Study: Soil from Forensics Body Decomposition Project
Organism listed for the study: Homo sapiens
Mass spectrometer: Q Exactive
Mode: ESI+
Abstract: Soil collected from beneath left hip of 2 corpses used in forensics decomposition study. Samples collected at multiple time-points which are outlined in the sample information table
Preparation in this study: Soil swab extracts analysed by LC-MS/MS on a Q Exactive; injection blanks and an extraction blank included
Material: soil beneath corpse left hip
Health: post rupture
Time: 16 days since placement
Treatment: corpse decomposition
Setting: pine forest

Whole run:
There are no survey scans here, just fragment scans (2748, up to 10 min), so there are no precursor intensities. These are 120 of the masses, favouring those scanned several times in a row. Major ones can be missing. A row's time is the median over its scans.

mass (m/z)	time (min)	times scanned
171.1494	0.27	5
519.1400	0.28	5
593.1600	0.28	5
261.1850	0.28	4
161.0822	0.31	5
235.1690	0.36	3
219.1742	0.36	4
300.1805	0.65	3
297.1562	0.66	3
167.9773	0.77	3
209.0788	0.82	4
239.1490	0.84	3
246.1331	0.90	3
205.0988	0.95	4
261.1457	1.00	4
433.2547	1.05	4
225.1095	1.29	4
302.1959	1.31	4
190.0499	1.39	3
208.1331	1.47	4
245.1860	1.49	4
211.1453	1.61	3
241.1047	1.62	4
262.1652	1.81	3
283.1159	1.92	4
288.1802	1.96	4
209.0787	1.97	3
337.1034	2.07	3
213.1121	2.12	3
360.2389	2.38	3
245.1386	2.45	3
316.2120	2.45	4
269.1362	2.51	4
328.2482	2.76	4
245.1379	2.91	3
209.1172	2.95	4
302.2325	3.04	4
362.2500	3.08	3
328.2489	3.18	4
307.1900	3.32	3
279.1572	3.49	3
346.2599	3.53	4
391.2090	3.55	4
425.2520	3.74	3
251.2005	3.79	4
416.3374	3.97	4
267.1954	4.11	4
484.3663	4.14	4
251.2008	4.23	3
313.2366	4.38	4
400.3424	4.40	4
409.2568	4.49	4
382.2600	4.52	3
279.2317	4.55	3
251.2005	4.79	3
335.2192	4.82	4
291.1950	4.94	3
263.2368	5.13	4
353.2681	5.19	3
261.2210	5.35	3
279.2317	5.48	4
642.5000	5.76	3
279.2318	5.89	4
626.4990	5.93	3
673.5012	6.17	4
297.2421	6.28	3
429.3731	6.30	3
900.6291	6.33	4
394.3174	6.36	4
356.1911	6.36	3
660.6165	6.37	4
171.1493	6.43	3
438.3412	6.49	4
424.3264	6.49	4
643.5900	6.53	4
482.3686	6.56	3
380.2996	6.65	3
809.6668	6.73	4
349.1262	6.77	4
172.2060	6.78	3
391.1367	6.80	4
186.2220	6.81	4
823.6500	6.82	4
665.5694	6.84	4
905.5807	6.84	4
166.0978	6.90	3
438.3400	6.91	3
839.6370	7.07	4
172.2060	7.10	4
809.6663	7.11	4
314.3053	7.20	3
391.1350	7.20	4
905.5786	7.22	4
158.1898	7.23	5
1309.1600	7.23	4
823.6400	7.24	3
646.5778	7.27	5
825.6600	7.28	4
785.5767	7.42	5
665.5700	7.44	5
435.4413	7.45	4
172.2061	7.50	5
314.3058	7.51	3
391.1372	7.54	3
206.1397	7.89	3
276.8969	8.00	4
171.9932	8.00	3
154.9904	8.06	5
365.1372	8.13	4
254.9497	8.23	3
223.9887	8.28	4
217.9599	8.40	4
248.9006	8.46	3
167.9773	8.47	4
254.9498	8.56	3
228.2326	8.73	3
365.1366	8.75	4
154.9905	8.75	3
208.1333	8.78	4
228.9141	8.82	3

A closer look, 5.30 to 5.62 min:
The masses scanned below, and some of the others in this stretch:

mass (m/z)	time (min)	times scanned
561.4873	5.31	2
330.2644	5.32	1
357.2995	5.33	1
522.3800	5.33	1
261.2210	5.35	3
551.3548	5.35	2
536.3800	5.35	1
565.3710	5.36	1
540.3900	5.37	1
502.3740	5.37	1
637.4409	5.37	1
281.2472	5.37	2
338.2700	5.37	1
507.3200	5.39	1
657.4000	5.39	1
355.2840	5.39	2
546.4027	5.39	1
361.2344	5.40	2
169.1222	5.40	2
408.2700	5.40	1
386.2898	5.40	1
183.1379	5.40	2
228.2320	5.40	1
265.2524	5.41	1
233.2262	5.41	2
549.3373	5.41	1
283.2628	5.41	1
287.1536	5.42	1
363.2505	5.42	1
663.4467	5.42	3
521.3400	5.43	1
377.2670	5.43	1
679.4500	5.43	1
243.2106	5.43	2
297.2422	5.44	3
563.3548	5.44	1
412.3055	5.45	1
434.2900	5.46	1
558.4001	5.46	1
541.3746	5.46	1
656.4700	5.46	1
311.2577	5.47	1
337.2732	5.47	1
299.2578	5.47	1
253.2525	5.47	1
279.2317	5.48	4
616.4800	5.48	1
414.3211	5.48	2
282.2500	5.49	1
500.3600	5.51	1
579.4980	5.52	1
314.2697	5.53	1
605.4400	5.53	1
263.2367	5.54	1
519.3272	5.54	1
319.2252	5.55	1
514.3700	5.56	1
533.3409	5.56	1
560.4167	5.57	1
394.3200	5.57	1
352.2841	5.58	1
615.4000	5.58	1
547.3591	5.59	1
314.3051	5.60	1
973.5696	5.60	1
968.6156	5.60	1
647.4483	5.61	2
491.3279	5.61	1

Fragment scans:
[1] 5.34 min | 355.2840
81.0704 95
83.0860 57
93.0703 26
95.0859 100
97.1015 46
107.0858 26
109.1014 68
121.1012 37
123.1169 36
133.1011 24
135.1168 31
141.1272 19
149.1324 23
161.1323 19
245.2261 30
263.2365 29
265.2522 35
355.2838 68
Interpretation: C21H39O4+; most likely C21H38O4 as [M+H]+. No structure assigned.
Assigned peaks: 355.2838 C21H39O4+ (precursor); 265.2522 C18H33O+ loss of C3H6O3; 263.2365 C18H31O+ loss of C3H8O3; 245.2261 C18H29+; 161.1323 C12H17+; 149.1324 C11H17+; 141.1272 C9H17O+; 123.1169 C9H15+; 109.1014 C8H13+; 107.0858 C8H11+; 97.1015 C7H13+; 95.0859 C7H11+; 93.0703 C7H9+; 83.0860 C6H11+; 81.0704 C6H9+

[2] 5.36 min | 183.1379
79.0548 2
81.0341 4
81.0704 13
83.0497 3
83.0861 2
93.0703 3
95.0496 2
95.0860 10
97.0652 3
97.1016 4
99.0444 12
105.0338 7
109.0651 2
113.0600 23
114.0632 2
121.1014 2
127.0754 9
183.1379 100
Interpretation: Ion formula C11H19O2+; adduct and structure open.
Assigned peaks: 183.1379 C11H19O2+ (precursor); 127.0754 C7H11O2+ loss of C4H8; 113.0600 C6H9O2+ loss of C5H10; 109.0651 C7H9O+ loss of C4H10O; 99.0444 C5H7O2+ loss of C6H12; 97.1016 C7H13+ loss of C4H6O2; 97.0652 C6H9O+ loss of C5H10O; 95.0860 C7H11+ loss of C4H8O2; 95.0496 C6H7O+ loss of C5H12O; 93.0703 C7H9+ loss of C4H10O2; 83.0861 C6H11+ loss of C5H8O2; 83.0497 C5H7O+ loss of C6H12O; 81.0704 C6H9+ loss of C5H10O2; 81.0341 C5H5O+ loss of C6H14O; 79.0548 C6H7+ loss of C5H12O2

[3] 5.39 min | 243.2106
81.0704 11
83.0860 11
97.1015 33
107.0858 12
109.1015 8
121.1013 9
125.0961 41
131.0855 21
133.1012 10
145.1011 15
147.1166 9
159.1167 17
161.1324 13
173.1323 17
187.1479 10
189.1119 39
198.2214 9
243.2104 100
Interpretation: Best ion formula, uncertain: C18H27+.
Assigned peaks: 243.2104 C18H27+ (precursor); 187.1479 C14H19+ loss of C4H8; 173.1323 C13H17+ loss of C5H10; 161.1324 C12H17+ loss of C6H10; 159.1167 C12H15+ loss of C6H12; 147.1166 C11H15+ loss of C7H12; 145.1011 C11H13+ loss of C7H14; 131.0855 C10H11+ loss of C8H16; 109.1015 C8H13+ loss of C10H14; 107.0858 C8H11+ loss of C10H16; 97.1015 C7H13+ loss of C11H14; 83.0860 C6H11+ loss of C12H16; 81.0704 C6H9+ loss of C12H18
Candidates for C18H26 [M+H]+, with the chance of each: octadeca-8,10-dien-6,12-diyne, CCCCCC#CC=CC=CC#CCCCCC 10%; not listed 90%

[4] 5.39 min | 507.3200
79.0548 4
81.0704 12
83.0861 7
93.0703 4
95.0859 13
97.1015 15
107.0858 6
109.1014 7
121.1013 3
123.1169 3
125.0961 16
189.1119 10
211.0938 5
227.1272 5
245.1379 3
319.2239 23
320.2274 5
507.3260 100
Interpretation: Fragments with one fitting formula: 125.0961 C8H13O+, 123.1169 C9H15+, 109.1014 C8H13+, 107.0858 C8H11+, 97.1015 C7H13+, 95.0859 C7H11+, 93.0703 C7H9+, 83.0861 C6H11+, 81.0704 C6H9+, 79.0548 C6H7+.

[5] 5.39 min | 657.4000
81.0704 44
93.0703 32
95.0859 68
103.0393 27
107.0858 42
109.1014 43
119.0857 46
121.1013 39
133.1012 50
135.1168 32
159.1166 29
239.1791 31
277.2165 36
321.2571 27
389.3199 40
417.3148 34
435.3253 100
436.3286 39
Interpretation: Ion formula C38H57O9+; adduct and structure open. Likely class: Prenol lipids.
Assigned peaks: 435.3253 C30H43O2+; 417.3148 C30H41O+; 389.3199 C29H41+; 321.2571 C24H33+; 277.2165 C18H29O2+; 239.1791 C18H23+; 159.1166 C12H15+; 119.0857 C9H11+; 109.1014 C8H13+; 107.0858 C8H11+; 103.0393 C4H7O3+; 95.0859 C7H11+; 93.0703 C7H9+; 81.0704 C6H9+

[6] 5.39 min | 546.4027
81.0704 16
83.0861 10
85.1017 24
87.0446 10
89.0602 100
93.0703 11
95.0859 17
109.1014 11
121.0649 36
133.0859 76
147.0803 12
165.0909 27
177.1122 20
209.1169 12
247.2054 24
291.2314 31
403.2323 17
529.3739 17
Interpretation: Fragments with one fitting formula: 121.0649 C8H9O+, 109.1014 C8H13+, 95.0859 C7H11+, 93.0703 C7H9+, 89.0602 C4H9O2+, 87.0446 C4H7O2+, 85.1017 C6H13+, 83.0861 C6H11+, 81.0704 C6H9+. Possible markers: 89.0602 (polyethylene glycol unit).

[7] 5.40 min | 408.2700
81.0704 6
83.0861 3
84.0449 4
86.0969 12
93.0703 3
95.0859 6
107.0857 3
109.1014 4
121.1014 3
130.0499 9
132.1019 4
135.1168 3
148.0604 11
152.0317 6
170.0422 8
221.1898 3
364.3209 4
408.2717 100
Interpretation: Likely N-Palmitoyl glutamic acid, CCCCCCCCCCCCCCCC(=O)NC(CCC(=O)O)C(=O)O or a close isomer (C21H39NO5, [M+Na]+). Likely class: Carboxylic acids and derivatives. Another ion of the same compound would help confirm this.
Assigned peaks: 408.2717 C21H39NNaO5+ (precursor); 221.1898 C15H25O+ loss of C6H14NNaO4; 170.0422 C5H9NNaO4+; 152.0317 C5H7NNaO3+; 148.0604 C5H10NO4+; 132.1019 C6H14NO2+; 130.0499 C5H8NO3+; 109.1014 C8H13+; 107.0857 C8H11+; 95.0859 C7H11+; 93.0703 C7H9+; 86.0969 C5H12N+; 84.0449 C4H6NO+; 83.0861 C6H11+; 81.0704 C6H9+

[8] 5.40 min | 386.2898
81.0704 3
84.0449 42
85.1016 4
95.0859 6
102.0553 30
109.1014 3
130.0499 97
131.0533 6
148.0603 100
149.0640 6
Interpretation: Level 2: C21H39NO5 | [M+H]+ | CCCCCCCCCCCCCCCC(=O)NC(CCC(=O)O)C(=O)O Branching and double-bond position are not determined by this spectrum.
Assigned peaks: 148.0603 C5H10NO4+; 130.0499 C5H8NO3+; 109.1014 C8H13+; 102.0553 C4H8NO2+; 95.0859 C7H11+; 85.1016 C6H13+; 84.0449 C4H6NO+; 81.0704 C6H9+

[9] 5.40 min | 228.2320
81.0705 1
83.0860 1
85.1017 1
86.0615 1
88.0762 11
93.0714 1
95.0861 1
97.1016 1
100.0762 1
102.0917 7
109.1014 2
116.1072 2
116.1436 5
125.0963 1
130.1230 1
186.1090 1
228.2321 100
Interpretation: Likely Tetradecanamide, CCCCCCCCCCCCCC(N)=O or a close isomer (C14H29NO, [M+H]+). Likely class: Fatty Acyls.
Assigned peaks: 228.2321 C14H30NO+ (precursor); 130.1230 C7H16NO+ loss of C7H14; 125.0963 C8H13O+; 116.1436 C7H18N+ loss of C7H12O; 116.1072 C6H14NO+ loss of C8H16; 109.1014 C8H13+; 102.0917 C5H12NO+ loss of C9H18; 100.0762 C5H10NO+ loss of C9H20; 97.1016 C7H13+ loss of C7H17NO; 95.0861 C7H11+; 88.0762 C4H10NO+ loss of C10H20; 85.1017 C6H13+ loss of C8H17NO; 83.0860 C6H11+ loss of C8H19NO; 81.0705 C6H9+

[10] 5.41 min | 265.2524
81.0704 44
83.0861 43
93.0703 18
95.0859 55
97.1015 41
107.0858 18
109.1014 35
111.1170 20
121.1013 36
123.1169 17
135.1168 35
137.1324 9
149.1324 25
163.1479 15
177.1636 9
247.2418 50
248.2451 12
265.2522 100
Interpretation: Ion formula C18H33O+; adduct and structure open.
Assigned peaks: 265.2522 C18H33O+ (precursor); 247.2418 C18H31+ loss of H2O; 177.1636 C13H21+ loss of C5H12O; 163.1479 C12H19+ loss of C6H14O; 149.1324 C11H17+ loss of C7H16O; 137.1324 C10H17+ loss of C8H16O; 123.1169 C9H15+ loss of C9H18O; 111.1170 C8H15+ loss of C10H18O; 109.1014 C8H13+ loss of C10H20O; 107.0858 C8H11+ loss of C10H22O; 97.1015 C7H13+ loss of C11H20O; 95.0859 C7H11+ loss of C11H22O; 93.0703 C7H9+ loss of C11H24O; 83.0861 C6H11+ loss of C12H22O; 81.0704 C6H9+ loss of C12H24O

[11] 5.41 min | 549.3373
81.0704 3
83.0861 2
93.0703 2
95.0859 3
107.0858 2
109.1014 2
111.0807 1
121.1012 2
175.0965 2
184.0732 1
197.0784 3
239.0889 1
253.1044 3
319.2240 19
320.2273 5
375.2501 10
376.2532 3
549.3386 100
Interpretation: Best ion formula, uncertain: C29H50NaO8+. Another ion of the same compound would help confirm this.
Assigned peaks: 549.3386 C29H50NaO8+ (precursor); 375.2501 C21H36NaO4+ loss of C8H14O4; 319.2240 C18H32NaO3+; 253.1044 C11H18NaO5+; 239.0889 C10H16NaO5+; 197.0784 C8H14NaO4+; 175.0965 C8H15O4+; 111.0807 C7H11O+; 109.1014 C8H13+; 107.0858 C8H11+; 95.0859 C7H11+; 93.0703 C7H9+; 83.0861 C6H11+; 81.0704 C6H9+

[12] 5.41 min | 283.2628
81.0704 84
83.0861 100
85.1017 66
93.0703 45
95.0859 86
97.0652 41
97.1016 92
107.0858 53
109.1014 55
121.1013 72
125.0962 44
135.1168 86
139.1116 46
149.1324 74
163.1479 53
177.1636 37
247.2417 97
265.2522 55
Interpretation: Ion formula C18H35O2+; adduct and structure open.
Assigned peaks: 265.2522 C18H33O+ loss of H2O; 247.2417 C18H31+ loss of 2 H2O; 149.1324 C11H17+; 139.1116 C9H15O+ loss of C9H20O; 125.0962 C8H13O+ loss of C10H22O; 109.1014 C8H13+ loss of C10H22O2; 107.0858 C8H11+; 97.1016 C7H13+ loss of C11H22O2; 97.0652 C6H9O+ loss of C12H26O; 95.0859 C7H11+ loss of C11H24O2; 93.0703 C7H9+; 85.1017 C6H13+ loss of C12H22O2; 83.0861 C6H11+; 81.0704 C6H9+

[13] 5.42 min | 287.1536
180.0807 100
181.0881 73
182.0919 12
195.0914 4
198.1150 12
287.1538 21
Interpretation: C20H19N2+; most likely C20H18N2 as [M+H]+. No structure assigned.
Assigned peaks: 287.1538 C20H19N2+ (precursor); 198.1150 C13H14N2+•; 195.0914 C13H11N2+ loss of C7H8; 181.0881 C13H11N+•; 180.0807 C13H10N+ loss of C7H9N

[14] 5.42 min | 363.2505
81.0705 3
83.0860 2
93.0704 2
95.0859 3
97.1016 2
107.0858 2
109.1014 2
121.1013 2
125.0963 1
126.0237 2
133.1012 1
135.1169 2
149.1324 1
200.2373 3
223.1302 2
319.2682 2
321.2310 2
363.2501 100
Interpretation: C20H36NaO4+; most likely C20H36O4 as [M+Na]+. No structure assigned.
Assigned peaks: 363.2501 C20H36NaO4+ (precursor); 223.1302 C11H20NaO3+ loss of C9H16O; 149.1324 C11H17+; 125.0963 C8H13O+; 109.1014 C8H13+; 107.0858 C8H11+; 97.1016 C7H13+; 95.0859 C7H11+; 93.0704 C7H9+; 83.0860 C6H11+; 81.0705 C6H9+

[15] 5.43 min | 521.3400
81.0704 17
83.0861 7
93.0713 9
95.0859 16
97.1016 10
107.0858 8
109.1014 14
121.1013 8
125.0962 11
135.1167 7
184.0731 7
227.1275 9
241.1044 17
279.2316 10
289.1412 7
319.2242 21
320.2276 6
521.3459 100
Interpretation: Fragments with one fitting formula: 125.0962 C8H13O+, 109.1014 C8H13+, 107.0858 C8H11+, 97.1016 C7H13+, 95.0859 C7H11+, 83.0861 C6H11+, 81.0704 C6H9+.

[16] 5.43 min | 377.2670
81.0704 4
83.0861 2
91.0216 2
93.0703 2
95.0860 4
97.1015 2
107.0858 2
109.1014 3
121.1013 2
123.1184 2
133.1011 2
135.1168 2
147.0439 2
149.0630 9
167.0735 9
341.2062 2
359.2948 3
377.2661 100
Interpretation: Comes out with scan 1, and the two masses fit one molecule, C21H38O4, as [M+H]+ there and [M+Na]+ here. That would make the ion C21H38NaO4+.

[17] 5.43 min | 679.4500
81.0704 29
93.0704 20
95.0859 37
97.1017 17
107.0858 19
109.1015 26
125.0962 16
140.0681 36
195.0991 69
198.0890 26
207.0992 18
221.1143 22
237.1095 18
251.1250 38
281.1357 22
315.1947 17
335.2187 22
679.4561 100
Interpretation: Fragments with one fitting formula: 125.0962 C8H13O+, 109.1015 C8H13+, 107.0858 C8H11+, 97.1017 C7H13+, 95.0859 C7H11+, 93.0704 C7H9+, 81.0704 C6H9+.

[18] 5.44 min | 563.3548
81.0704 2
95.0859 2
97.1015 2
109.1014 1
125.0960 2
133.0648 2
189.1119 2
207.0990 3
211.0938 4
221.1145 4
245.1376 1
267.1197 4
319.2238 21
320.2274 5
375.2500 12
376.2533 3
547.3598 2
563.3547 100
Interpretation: Best ion formula, uncertain: C30H52NaO8+.
Assigned peaks: 563.3547 C30H52NaO8+ (precursor); 375.2500 C21H36NaO4+ loss of C9H16O4; 319.2238 C18H32NaO3+; 267.1197 C12H20NaO5+; 221.1145 C11H18NaO3+; 211.0938 C9H16NaO4+; 207.0990 C10H16NaO3+; 189.1119 C9H17O4+; 133.0648 C9H9O+; 125.0960 C8H13O+; 109.1014 C8H13+; 97.1015 C7H13+; 95.0859 C7H11+; 81.0704 C6H9+

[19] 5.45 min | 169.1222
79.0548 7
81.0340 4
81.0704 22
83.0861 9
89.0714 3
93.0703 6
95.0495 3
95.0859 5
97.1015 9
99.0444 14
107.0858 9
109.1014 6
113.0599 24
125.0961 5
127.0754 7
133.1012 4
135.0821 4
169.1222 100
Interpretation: C10H17O2+; most likely C10H16O2 as [M+H]+. No structure assigned.
Assigned peaks: 169.1222 C10H17O2+ (precursor); 127.0754 C7H11O2+ loss of C3H6; 125.0961 C8H13O+ loss of C2H4O; 113.0599 C6H9O2+ loss of C4H8; 109.1014 C8H13+ loss of C2H4O2; 107.0858 C8H11+ loss of C2H6O2; 99.0444 C5H7O2+ loss of C5H10; 97.1015 C7H13+ loss of C3H4O2; 95.0859 C7H11+ loss of C3H6O2; 95.0495 C6H7O+ loss of C4H10O; 93.0703 C7H9+ loss of C3H8O2; 83.0861 C6H11+ loss of C4H6O2; 81.0704 C6H9+ loss of C4H8O2; 81.0340 C5H5O+ loss of C5H12O; 79.0548 C6H7+ loss of C4H10O2

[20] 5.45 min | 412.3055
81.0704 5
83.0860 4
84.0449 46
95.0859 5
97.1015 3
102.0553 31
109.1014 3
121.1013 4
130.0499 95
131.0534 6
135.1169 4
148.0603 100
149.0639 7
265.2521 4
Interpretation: Tentatively the lipid FA 18:1 amide of glutamic acid (C23H41NO5, [M+H]+).
Assigned peaks: 265.2521 C18H33O+ loss of C5H9NO4; 148.0603 C5H10NO4+; 130.0499 C5H8NO3+; 102.0553 C4H8NO2+; 95.0859 C7H11+; 84.0449 C4H6NO+; 81.0704 C6H9+

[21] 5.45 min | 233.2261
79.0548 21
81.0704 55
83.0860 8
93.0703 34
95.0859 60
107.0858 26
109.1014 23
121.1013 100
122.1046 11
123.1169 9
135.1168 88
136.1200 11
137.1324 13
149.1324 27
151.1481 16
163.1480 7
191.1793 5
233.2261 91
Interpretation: Ion formula C17H29+; adduct and structure open.
Assigned peaks: 233.2261 C17H29+ (precursor); 191.1793 C14H23+ loss of C3H6; 163.1480 C12H19+ loss of C5H10; 151.1481 C11H19+ loss of C6H10; 149.1324 C11H17+ loss of C6H12; 137.1324 C10H17+ loss of C7H12; 123.1169 C9H15+ loss of C8H14; 109.1014 C8H13+ loss of C9H16; 107.0858 C8H11+ loss of C9H18; 95.0859 C7H11+ loss of C10H18; 93.0703 C7H9+ loss of C10H20; 83.0860 C6H11+ loss of C11H18; 81.0704 C6H9+ loss of C11H20; 79.0548 C6H7+ loss of C11H22

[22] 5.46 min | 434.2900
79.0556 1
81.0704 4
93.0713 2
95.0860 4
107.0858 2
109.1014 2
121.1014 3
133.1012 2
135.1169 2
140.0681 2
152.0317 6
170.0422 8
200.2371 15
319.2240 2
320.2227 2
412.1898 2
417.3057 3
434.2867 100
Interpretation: Fragments with one fitting formula: 109.1014 C8H13+, 107.0858 C8H11+, 95.0860 C7H11+, 81.0704 C6H9+.

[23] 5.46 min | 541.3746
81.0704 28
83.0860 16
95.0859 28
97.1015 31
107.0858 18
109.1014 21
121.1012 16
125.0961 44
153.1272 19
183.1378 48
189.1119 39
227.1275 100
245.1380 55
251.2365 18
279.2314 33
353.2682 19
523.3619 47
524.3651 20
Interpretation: Best ion formula, uncertain: C30H53O8+.
Assigned peaks: 523.3619 C30H51O7+ loss of H2O; 353.2682 C21H37O4+ loss of C9H16O4; 279.2314 C18H31O2+; 251.2365 C17H31O+; 245.1380 C12H21O5+; 227.1275 C12H19O4+; 189.1119 C9H17O4+; 183.1378 C11H19O2+; 153.1272 C10H17O+; 125.0961 C8H13O+; 109.1014 C8H13+; 107.0858 C8H11+; 97.1015 C7H13+; 95.0859 C7H11+; 83.0860 C6H11+; 81.0704 C6H9+

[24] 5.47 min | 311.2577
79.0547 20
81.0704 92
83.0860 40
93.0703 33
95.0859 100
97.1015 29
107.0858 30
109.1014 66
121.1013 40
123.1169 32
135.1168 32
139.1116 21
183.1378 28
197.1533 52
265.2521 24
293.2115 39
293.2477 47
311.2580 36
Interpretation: Ion formula C19H35O3+; adduct and structure open.
Assigned peaks: 311.2580 C19H35O3+ (precursor); 293.2477 C19H33O2+ loss of H2O; 265.2521 C18H33O+ loss of CH2O2; 197.1533 C12H21O2+ loss of C7H14O; 183.1378 C11H19O2+ loss of C8H16O; 139.1116 C9H15O+ loss of C10H20O2; 123.1169 C9H15+ loss of C10H20O3; 109.1014 C8H13+; 107.0858 C8H11+; 97.1015 C7H13+; 95.0859 C7H11+; 93.0703 C7H9+; 83.0860 C6H11+; 81.0704 C6H9+; 79.0547 C6H7+

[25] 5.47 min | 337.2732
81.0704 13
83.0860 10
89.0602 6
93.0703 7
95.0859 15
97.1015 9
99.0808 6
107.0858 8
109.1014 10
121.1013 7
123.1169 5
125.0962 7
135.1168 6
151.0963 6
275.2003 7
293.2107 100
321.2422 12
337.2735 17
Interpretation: Comes out with scan 1, and together they fit one molecule, C21H38O4, as [M+H]+ there and [M+H-H2O]+ here. The ion is then C21H37O3+.
Assigned peaks: 337.2735 C21H37O3+ (precursor); 321.2422 C20H33O3+ loss of CH4; 293.2107 C18H29O3+ loss of C3H8; 275.2003 C18H27O2+; 125.0962 C8H13O+; 123.1169 C9H15+; 109.1014 C8H13+; 107.0858 C8H11+; 99.0808 C6H11O+; 97.1015 C7H13+; 95.0859 C7H11+; 93.0703 C7H9+; 83.0860 C6H11+; 81.0704 C6H9+

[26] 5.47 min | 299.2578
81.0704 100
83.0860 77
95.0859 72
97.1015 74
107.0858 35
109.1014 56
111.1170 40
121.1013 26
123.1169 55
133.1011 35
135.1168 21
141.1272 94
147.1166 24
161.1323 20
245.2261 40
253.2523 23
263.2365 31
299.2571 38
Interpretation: Ion formula C18H35O3+; adduct and structure open.
Assigned peaks: 299.2571 C18H35O3+ (precursor); 263.2365 C18H31O+ loss of 2 H2O; 253.2523 C17H33O+ loss of CH2O2; 245.2261 C18H29+ loss of 3 H2O; 161.1323 C12H17+; 147.1166 C11H15+; 141.1272 C9H17O+ loss of C9H18O2; 123.1169 C9H15+ loss of C9H20O3; 111.1170 C8H15+ loss of C10H20O3; 109.1014 C8H13+ loss of C10H22O3; 107.0858 C8H11+; 97.1015 C7H13+; 95.0859 C7H11+; 83.0860 C6H11+; 81.0704 C6H9+

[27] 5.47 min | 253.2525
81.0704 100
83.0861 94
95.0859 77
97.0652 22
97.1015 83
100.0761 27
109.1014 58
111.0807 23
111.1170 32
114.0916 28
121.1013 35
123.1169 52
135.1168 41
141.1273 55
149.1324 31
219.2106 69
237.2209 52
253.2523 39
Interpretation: Ion formula C17H33O+; adduct and structure open.
Assigned peaks: 253.2523 C17H33O+ (precursor); 237.2209 C16H29O+ loss of CH4; 219.2106 C16H27+; 141.1273 C9H17O+ loss of C8H16; 123.1169 C9H15+ loss of C8H18O; 111.1170 C8H15+ loss of C9H18O; 111.0807 C7H11O+ loss of C10H22; 109.1014 C8H13+ loss of C9H20O; 97.1015 C7H13+ loss of C10H20O; 97.0652 C6H9O+ loss of C11H24; 95.0859 C7H11+ loss of C10H22O; 83.0861 C6H11+ loss of C11H22O; 81.0704 C6H9+ loss of C11H24O

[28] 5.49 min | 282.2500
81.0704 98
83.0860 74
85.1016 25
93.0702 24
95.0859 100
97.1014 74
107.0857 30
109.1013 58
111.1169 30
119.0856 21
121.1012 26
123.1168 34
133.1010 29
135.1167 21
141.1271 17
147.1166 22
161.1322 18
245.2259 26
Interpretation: Fragments with one fitting formula: 85.1016 C6H13+, 81.0704 C6H9+.

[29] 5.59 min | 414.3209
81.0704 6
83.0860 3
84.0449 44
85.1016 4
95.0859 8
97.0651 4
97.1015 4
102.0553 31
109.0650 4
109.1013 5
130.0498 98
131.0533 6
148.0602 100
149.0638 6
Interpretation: Putatively Glu-C18:0 (C23H43NO5, [M+H]+): CCCCCCCCCCCCCCCCCC(=O)NC(CCC(=O)O)C(=O)O Chain, branch and double-bond positions are not determined.
Assigned peaks: 148.0602 C5H10NO4+; 130.0498 C5H8NO3+; 109.1013 C8H13+; 102.0553 C4H8NO2+; 97.1015 C7H13+; 95.0859 C7H11+; 85.1016 C6H13+; 84.0449 C4H6NO+; 83.0860 C6H11+; 81.0704 C6H9+

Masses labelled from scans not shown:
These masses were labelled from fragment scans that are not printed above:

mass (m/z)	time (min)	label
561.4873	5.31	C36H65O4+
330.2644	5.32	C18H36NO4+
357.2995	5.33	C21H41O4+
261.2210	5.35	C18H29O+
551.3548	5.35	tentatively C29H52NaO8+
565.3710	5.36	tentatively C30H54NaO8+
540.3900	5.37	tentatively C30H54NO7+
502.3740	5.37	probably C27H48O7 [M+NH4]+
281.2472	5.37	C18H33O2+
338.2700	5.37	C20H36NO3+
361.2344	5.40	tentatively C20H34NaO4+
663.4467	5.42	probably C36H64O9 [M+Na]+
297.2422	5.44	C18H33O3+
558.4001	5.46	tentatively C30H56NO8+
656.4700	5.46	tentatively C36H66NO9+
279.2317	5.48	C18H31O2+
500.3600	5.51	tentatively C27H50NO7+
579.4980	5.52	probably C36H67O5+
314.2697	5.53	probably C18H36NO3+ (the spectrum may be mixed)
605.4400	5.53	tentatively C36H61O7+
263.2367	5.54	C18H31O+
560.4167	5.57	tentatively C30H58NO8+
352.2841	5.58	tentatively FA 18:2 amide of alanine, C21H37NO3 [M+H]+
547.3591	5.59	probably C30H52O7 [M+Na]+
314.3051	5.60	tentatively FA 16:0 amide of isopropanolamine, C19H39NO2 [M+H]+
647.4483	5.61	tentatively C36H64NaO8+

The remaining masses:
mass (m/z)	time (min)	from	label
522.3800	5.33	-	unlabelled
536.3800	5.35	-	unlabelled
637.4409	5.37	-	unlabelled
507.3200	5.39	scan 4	unlabelled
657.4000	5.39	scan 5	C38H57O9+
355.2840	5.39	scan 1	probably C21H38O4 [M+H]+
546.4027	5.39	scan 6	unlabelled
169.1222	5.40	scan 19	probably C10H16O2 [M+H]+
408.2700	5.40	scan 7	likely N-Palmitoyl glutamic acid or an isomer, C21H39NO5 [M+Na]+
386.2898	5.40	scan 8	putatively CCCCCCCCCCCCCCCC(=O)NC(CCC(=O)O)C(=O)O or an isomer, C21H39NO5 [M+H]+
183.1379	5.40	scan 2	C11H19O2+
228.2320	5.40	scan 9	likely Tetradecanamide or an isomer, C14H29NO [M+H]+, usually a lab contaminant
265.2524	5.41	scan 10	C18H33O+
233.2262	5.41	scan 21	C17H29+
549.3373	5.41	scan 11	tentatively C29H50NaO8+
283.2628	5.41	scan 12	C18H35O2+
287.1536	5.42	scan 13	probably C20H18N2 [M+H]+
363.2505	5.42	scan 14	probably C20H36O4 [M+Na]+
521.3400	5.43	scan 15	unlabelled
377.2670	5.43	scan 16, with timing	probably [M+Na]+ of the molecule that gives 355.2840 (C21H38O4)
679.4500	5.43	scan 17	unlabelled
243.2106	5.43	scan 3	tentatively C18H27+
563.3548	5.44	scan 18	tentatively C30H52NaO8+
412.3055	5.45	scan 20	tentatively FA 18:1 amide of glutamic acid, C23H41NO5 [M+H]+
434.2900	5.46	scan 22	unlabelled
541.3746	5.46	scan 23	tentatively C30H53O8+
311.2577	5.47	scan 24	C19H35O3+
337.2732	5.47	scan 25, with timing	probably [M+H-H2O]+ of the molecule that gives 355.2840 (C21H38O4)
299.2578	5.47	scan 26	C18H35O3+
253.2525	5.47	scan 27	C17H33O+
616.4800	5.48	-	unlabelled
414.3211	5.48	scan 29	putatively Glu-C18:0 or an isomer, C23H43NO5 [M+H]+
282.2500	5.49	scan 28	unlabelled
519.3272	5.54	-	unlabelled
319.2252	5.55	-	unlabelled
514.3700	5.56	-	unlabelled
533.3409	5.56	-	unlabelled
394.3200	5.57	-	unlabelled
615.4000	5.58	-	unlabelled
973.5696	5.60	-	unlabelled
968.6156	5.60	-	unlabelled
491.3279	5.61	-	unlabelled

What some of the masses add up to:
- At 5.39 min, 3 masses probably come from one molecule, C21H38O4: 355.2840 [M+H]+, 377.2670 [M+Na]+ and 337.2732 [M+H-H2O]+.